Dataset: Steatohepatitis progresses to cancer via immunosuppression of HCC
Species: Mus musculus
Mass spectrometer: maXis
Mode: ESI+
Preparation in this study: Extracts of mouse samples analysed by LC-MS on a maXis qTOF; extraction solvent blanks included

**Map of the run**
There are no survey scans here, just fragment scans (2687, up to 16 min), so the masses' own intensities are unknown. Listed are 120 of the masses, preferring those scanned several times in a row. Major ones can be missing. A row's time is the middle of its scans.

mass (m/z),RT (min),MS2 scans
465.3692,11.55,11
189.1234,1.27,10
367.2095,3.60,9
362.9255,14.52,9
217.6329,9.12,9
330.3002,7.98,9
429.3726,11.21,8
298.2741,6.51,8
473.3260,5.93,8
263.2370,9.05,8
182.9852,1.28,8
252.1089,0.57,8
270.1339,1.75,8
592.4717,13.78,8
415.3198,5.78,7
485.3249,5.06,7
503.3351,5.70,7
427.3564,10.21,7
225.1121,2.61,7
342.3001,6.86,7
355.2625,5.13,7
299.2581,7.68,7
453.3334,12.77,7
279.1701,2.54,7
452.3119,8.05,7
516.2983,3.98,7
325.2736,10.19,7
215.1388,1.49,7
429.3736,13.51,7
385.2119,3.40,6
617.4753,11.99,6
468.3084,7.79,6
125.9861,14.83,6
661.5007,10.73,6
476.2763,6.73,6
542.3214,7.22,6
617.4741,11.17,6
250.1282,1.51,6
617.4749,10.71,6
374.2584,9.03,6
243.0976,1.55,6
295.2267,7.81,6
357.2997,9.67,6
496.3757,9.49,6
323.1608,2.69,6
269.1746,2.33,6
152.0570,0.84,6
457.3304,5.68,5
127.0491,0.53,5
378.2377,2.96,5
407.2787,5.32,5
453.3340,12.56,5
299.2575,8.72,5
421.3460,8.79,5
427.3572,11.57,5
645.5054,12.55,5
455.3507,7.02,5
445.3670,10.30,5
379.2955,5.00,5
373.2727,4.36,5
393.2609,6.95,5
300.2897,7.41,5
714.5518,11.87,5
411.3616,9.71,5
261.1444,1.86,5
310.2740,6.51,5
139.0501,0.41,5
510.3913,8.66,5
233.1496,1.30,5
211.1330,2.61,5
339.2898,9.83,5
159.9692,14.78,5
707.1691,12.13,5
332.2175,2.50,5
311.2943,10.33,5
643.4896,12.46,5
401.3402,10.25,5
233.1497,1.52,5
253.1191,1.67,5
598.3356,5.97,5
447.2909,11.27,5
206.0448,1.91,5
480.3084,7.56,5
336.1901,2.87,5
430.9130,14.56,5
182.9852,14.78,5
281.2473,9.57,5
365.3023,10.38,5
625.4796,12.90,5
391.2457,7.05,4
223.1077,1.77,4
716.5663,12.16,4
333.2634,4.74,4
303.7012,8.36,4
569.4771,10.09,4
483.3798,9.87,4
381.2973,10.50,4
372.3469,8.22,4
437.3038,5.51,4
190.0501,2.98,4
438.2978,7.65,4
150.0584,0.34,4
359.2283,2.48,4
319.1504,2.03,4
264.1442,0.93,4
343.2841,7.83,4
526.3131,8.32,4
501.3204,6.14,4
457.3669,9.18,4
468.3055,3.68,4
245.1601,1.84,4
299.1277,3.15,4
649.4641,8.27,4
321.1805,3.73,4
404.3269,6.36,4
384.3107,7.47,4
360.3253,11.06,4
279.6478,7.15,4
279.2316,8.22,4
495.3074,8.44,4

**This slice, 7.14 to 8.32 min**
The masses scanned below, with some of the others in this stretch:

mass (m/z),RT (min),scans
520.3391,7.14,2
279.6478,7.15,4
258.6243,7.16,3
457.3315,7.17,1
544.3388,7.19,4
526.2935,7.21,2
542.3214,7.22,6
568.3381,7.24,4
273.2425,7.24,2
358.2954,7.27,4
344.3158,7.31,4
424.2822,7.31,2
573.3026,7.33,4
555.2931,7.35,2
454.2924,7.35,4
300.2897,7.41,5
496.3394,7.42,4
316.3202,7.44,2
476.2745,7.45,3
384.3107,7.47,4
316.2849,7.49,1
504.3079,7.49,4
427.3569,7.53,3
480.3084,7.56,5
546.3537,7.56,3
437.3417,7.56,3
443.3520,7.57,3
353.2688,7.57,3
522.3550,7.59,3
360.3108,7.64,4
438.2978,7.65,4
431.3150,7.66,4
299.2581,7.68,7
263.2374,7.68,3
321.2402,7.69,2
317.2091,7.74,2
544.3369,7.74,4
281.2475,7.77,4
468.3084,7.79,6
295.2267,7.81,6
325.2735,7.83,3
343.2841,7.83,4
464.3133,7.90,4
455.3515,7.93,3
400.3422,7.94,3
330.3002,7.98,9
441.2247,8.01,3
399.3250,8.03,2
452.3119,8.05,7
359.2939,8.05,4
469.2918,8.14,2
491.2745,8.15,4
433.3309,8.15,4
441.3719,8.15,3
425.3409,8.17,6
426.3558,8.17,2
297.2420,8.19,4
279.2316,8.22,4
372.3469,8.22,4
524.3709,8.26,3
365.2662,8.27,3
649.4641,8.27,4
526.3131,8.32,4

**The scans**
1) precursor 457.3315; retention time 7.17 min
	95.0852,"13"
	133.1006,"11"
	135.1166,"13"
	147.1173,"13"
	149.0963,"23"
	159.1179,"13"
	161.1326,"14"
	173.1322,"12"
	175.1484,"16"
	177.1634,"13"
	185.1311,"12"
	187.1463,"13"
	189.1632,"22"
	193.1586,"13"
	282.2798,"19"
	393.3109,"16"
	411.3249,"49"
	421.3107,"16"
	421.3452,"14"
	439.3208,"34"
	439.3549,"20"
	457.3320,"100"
Ion formula C29H45O4+; adduct and structure open.
Peaks:
- 95.0852 C7H11+
- 133.1006 C10H13+
- 135.1166 C10H15+
- 147.1173 C11H15+
- 149.0963 C10H13O+
- 161.1326 C12H17+
- 173.1322 C13H17+
- 175.1484 C13H19+
- 177.1634 C13H21+
- 189.1632 C14H21+
- 193.1586 C13H21O+
- 411.3249 C28H43O2+ loss of CH2O2
- 421.3107 C29H41O2+ loss of 2 H2O
- 439.3208 C29H43O3+ loss of H2O
- 457.3320 C29H45O4+ (precursor)

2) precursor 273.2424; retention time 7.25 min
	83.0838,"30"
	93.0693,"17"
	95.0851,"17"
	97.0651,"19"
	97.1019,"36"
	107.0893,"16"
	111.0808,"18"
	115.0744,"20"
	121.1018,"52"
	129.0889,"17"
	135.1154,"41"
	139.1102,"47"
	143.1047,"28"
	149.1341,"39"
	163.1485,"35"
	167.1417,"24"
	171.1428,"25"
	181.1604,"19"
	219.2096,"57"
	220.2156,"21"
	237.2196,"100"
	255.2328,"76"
Ion formula C16H33O3+; adduct and structure open. This scan alone may not settle the call.

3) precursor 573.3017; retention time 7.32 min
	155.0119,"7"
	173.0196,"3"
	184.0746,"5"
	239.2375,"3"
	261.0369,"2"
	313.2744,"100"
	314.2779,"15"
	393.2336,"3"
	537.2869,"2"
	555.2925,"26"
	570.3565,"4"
Likely the lipid LPI 16:0 (C25H49O12P, [M+H]+).
Peaks:
- 313.2744 C19H37O3+
- 555.2925 C25H48O11P+ loss of H2O

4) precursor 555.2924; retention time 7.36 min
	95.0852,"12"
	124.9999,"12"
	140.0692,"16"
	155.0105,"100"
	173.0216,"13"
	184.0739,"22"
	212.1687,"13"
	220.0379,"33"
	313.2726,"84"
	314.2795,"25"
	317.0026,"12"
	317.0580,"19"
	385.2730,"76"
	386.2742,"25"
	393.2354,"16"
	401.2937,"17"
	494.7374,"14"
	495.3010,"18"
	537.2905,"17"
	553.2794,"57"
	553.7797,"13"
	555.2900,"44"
Comes out with scan 3, and together they fit one molecule, C25H49O12P, as [M+H]+ there and [M+H-H2O]+ here. From this scan alone: Ion formula probably C30H44NaO8+.

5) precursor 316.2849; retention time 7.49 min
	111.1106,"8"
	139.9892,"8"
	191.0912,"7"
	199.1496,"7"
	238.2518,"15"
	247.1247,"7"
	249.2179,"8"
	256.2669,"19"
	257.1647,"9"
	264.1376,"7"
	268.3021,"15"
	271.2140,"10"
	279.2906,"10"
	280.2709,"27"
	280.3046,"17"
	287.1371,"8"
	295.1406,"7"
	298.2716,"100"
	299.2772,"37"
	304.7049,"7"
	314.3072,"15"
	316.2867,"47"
Ion formula probably C18H38NO3+. This scan alone may not settle the call.

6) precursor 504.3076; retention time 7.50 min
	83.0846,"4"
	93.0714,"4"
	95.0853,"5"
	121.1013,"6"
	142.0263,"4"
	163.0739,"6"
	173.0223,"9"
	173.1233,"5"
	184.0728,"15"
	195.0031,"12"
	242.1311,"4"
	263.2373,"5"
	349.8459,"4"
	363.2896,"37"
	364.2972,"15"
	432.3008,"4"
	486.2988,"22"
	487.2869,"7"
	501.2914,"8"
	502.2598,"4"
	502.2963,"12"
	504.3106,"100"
Ion formula C25H47NO7P+; adduct and structure open.
Peaks:
- 83.0846 C6H11+
- 95.0853 C7H11+
- 121.1013 C9H13+
- 142.0263 C2H9NO4P+
- 184.0728 C5H15NO4P+
- 263.2373 C18H31O+
- 363.2896 C23H39O3+ loss of C2H8NO4P
- 364.2972 C19H43NO3P+ loss of C6H4O4
- 486.2988 C25H45NO6P+ loss of H2O
- 504.3106 C25H47NO7P+ (precursor)

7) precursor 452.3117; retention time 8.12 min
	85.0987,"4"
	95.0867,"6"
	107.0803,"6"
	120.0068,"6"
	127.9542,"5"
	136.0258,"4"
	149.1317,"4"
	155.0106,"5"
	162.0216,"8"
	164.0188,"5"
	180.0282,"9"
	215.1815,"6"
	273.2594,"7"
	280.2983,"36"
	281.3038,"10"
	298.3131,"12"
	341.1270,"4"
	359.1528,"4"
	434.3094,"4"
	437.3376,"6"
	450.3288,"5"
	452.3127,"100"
Ion formula probably C22H47NO6P+. This scan alone may not settle the call.

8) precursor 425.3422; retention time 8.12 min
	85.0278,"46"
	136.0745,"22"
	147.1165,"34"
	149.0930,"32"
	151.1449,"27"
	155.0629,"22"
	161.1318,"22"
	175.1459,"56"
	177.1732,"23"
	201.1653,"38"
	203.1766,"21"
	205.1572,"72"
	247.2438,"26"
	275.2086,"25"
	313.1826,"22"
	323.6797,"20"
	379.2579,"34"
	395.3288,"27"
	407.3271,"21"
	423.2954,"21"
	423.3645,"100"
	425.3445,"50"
Small ions: 161.1318 C12H17+, 147.1165 C11H15+, 85.0278 C4H5O2+.

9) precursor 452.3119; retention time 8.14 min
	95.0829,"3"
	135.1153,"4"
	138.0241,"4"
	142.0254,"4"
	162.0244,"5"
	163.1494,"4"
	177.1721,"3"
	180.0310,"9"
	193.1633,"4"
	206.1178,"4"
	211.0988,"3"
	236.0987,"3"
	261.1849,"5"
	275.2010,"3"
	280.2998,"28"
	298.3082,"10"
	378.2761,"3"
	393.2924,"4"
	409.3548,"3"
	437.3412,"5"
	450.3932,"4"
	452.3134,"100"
Ion formula probably C22H47NO6P+. This scan alone may not settle the call.

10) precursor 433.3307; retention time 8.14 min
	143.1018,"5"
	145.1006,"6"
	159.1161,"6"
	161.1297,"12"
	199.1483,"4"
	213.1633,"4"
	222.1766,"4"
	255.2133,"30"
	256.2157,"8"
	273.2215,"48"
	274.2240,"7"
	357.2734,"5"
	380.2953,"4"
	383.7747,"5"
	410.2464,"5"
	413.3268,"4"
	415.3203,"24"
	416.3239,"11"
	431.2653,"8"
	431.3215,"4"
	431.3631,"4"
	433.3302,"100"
Ion formula C27H45O4+; adduct and structure open.

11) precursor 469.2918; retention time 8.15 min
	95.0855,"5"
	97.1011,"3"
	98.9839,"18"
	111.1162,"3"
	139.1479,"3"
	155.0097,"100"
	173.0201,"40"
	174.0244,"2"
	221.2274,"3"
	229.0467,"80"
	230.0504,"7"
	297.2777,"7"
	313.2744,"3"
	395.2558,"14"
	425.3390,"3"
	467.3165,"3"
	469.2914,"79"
Lipid LPG O-16:1 (C22H45O8P, [M+H]+); chains and positions are not fixed.
Peaks:
- 95.0855 C7H11+
- 98.9839 H4O4P+
- 155.0097 C3H8O5P+
- 173.0201 C3H10O6P+
- 229.0467 C6H14O7P+
- 297.2777 C19H37O2+ loss of C3H9O6P
- 395.2558 C19H40O6P+ loss of C3H6O2
- 469.2914 C22H46O8P+ (precursor)

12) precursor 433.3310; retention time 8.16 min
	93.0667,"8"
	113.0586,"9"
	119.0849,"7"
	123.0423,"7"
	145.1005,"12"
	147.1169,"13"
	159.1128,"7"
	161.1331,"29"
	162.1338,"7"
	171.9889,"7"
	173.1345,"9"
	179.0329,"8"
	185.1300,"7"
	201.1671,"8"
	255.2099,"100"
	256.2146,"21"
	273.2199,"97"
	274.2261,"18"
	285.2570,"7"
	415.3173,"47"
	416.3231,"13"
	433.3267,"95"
Small ions: 159.1128 C7H15N2O2+, 147.1169 C11H15+, 145.1005 C11H13+, 119.0849 C9H11+.

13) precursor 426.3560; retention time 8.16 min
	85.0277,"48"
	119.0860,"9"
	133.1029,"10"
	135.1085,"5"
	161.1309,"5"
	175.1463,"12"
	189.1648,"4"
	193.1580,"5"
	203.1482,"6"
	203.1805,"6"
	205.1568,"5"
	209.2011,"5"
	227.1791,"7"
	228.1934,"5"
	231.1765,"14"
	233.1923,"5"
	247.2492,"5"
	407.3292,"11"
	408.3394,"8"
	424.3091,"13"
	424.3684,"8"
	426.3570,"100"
Ion formula probably C25H48NO4+. This scan alone may not settle the call.

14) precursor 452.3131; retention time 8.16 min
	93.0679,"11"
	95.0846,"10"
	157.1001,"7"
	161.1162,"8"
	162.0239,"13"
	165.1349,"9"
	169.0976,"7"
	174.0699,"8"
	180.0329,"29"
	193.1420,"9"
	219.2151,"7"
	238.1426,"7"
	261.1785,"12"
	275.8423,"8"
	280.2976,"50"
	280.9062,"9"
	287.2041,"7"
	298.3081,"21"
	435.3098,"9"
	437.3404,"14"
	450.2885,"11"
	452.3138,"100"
Ion formula probably C22H47NO6P+. This scan alone may not settle the call.

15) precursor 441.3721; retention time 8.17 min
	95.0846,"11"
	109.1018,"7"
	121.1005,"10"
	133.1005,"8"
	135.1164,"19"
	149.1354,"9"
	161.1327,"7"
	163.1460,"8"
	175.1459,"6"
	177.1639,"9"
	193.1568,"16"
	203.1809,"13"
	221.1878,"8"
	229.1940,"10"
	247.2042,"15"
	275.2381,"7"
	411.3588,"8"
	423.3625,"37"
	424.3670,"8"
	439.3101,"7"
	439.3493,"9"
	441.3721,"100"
Ion formula C30H49O2+; adduct and structure open. This scan alone may not settle the call.

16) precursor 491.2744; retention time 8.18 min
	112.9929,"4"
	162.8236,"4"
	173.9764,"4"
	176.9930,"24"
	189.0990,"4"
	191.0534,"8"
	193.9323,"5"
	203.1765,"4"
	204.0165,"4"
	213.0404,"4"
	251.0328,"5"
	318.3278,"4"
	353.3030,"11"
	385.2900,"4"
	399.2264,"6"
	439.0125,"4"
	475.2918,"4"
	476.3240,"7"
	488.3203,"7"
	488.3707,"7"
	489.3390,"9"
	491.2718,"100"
Appears at about the same time as scan 11, and together they fit one molecule, C22H45O8P, as [M+H]+ there and [M+Na]+ here. The ion is then C22H45NaO8P+.

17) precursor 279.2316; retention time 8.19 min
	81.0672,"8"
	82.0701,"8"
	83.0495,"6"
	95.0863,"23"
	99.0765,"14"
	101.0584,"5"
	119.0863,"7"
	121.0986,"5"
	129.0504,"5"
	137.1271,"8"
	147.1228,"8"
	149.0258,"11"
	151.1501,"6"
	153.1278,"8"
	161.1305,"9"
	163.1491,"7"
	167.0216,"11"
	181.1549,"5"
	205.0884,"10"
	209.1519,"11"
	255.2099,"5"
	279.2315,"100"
Ion formula C18H31O2+; adduct and structure open.

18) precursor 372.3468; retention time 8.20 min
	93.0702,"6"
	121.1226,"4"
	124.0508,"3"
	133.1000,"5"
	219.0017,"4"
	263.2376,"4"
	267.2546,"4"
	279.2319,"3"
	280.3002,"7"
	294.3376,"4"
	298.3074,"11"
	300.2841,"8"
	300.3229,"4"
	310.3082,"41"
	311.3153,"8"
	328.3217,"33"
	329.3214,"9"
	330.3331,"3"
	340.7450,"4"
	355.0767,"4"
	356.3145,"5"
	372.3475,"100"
Ion formula probably C22H46NO3+.

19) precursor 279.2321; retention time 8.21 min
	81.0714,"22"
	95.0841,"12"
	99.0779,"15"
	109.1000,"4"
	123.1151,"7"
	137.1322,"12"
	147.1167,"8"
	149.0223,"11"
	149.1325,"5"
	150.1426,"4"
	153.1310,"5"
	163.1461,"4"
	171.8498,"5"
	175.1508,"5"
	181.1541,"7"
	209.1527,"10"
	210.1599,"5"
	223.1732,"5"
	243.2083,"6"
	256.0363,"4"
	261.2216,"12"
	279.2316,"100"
Ion formula C18H31O2+; adduct and structure open.

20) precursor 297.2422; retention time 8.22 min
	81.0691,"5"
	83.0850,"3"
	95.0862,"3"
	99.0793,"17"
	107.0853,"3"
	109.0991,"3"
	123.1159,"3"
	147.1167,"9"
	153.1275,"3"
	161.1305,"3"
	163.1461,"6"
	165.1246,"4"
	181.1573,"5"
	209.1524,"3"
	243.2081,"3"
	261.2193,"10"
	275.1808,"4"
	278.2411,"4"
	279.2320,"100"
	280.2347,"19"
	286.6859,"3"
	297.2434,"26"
Ion formula C18H33O3+; adduct and structure open. This scan alone may not settle the call.
Peaks:
- 81.0691 C6H9+
- 147.1167 C11H15+
- 279.2320 C18H31O2+ loss of H2O
- 297.2434 C18H33O3+ (precursor)

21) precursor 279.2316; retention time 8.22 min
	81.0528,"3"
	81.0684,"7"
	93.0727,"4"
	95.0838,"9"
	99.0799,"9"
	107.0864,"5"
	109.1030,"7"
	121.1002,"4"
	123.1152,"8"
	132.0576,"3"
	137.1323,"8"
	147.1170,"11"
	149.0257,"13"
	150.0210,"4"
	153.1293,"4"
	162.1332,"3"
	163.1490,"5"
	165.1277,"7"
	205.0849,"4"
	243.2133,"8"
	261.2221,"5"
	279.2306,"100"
Ion formula C18H31O2+; adduct and structure open.

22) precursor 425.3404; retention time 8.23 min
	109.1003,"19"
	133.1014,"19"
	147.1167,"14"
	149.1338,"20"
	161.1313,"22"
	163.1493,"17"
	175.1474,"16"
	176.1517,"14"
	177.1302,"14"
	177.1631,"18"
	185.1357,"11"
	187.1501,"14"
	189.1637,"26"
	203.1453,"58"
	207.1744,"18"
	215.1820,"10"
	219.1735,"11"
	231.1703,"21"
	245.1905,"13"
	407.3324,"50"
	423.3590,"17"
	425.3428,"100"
Ion formula probably C29H45O2+. This scan alone may not settle the call.

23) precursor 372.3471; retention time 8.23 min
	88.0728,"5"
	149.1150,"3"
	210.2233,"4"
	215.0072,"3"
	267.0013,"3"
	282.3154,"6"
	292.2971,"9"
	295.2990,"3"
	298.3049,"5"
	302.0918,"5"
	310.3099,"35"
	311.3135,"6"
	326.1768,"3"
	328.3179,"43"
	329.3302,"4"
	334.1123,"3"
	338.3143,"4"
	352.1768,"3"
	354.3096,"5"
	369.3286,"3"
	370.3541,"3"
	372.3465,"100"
Ion formula probably C22H46NO3+.

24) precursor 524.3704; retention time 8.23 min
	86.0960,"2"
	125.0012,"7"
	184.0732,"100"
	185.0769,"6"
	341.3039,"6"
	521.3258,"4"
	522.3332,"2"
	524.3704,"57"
Ion formula C26H55NO7P+; adduct and structure open. This scan alone may not settle the call.
Peaks:
- 184.0732 C5H15NO4P+
- 341.3039 C21H41O3+ loss of C5H14NO4P
- 524.3704 C26H55NO7P+ (precursor)

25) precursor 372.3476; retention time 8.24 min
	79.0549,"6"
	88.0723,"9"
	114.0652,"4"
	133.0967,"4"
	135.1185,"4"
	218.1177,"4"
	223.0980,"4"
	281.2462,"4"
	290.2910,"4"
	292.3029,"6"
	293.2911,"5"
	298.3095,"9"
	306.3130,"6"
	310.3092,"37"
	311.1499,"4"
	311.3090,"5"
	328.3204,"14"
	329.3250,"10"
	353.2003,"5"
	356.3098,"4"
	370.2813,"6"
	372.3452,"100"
Ion formula probably C22H46NO3+.

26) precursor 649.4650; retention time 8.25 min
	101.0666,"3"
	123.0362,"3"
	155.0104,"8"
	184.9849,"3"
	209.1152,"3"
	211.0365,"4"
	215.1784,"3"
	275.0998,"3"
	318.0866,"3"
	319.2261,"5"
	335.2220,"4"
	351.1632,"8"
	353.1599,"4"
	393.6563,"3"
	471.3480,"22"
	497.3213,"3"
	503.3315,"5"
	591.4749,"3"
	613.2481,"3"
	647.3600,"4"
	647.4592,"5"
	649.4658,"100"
Ion formula probably C36H66NaO8+. Another ion of the same compound would help confirm this.

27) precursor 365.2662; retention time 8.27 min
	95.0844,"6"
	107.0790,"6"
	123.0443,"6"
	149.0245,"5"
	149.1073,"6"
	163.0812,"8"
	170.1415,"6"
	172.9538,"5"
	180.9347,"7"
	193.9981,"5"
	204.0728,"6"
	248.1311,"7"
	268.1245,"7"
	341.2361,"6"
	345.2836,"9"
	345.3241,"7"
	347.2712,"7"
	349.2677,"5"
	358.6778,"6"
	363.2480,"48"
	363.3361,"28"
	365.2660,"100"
Ion formula probably C20H38NaO4+. Another ion of the same compound would help confirm this.

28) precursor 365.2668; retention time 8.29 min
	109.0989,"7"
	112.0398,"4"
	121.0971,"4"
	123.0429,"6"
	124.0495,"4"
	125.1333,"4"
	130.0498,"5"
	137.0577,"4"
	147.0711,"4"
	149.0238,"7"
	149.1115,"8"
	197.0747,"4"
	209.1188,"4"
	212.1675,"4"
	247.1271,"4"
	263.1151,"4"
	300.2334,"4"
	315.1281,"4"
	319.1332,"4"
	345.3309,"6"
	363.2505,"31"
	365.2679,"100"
Small ions: 130.0498 C5H8NO3+, 121.0971 C4H13N2O2+.

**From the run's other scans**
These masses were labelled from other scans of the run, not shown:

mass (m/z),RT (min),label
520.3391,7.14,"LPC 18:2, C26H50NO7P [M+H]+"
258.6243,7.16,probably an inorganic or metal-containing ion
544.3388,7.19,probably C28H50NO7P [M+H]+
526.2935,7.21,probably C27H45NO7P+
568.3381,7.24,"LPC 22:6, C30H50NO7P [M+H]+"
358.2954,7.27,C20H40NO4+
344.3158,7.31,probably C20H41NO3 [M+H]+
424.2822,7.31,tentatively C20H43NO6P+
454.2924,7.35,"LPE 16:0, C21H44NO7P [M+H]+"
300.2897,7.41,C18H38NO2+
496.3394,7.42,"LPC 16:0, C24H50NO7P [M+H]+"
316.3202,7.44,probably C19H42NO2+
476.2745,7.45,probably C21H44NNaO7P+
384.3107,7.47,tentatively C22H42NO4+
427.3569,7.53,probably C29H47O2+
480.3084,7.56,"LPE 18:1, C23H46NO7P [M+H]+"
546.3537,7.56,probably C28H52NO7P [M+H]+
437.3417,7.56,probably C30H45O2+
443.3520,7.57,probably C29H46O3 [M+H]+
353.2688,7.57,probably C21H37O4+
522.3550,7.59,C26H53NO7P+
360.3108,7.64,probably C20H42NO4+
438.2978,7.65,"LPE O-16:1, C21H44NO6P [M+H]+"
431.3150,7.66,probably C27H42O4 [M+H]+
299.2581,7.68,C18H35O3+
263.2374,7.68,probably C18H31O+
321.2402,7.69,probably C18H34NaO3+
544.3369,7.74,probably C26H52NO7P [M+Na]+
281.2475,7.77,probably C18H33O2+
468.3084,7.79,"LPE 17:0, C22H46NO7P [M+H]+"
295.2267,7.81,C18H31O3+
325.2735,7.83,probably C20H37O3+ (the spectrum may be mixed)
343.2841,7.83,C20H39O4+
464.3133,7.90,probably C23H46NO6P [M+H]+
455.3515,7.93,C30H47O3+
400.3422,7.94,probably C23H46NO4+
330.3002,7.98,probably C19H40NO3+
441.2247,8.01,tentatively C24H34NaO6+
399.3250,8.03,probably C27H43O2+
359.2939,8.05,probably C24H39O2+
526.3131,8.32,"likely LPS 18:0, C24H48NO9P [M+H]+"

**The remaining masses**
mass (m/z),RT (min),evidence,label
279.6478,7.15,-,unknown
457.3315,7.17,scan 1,C29H45O4+
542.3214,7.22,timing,probably [M+Na]+ of the molecule that gives 520.3391 (LPC 18:2)
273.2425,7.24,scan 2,probably C16H33O3+
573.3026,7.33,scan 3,"likely LPI 16:0, C25H49O12P [M+H]+"
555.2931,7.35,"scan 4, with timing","tentatively C30H44NaO8+, though it may just be [M+H-H2O]+ of the molecule that gives 573.3026 (likely LPI 16:0)"
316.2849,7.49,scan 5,tentatively C18H38NO3+
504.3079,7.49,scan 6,C25H47NO7P+
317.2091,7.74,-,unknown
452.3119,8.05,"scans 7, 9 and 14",tentatively C22H47NO6P+
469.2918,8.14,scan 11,"LPG O-16:1, C22H45O8P [M+H]+"
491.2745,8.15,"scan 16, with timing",probably [M+Na]+ of the molecule that gives 469.2918 (LPG O-16:1)
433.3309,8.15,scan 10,probably C27H45O4+
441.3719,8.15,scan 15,probably C30H49O2+
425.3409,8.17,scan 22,tentatively C29H45O2+
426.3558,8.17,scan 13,tentatively C25H48NO4+
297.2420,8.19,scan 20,probably C18H33O3+
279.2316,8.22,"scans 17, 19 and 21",probably C18H31O2+
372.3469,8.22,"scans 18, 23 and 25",tentatively C22H46NO3+
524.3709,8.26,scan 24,probably C26H55NO7P+
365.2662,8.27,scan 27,tentatively C20H38NaO4+
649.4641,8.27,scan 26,tentatively C36H66NaO8+

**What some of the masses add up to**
- At 7.14 min, 2 masses probably come from one molecule, LPC 18:2 (C26H50NO7P): 520.3391 [M+H]+ and 542.3214 [M+Na]+.
- At 8.14 min, 2 masses probably come from one molecule, LPG O-16:1 (C22H45O8P): 469.2918 [M+H]+ and 491.2745 [M+Na]+.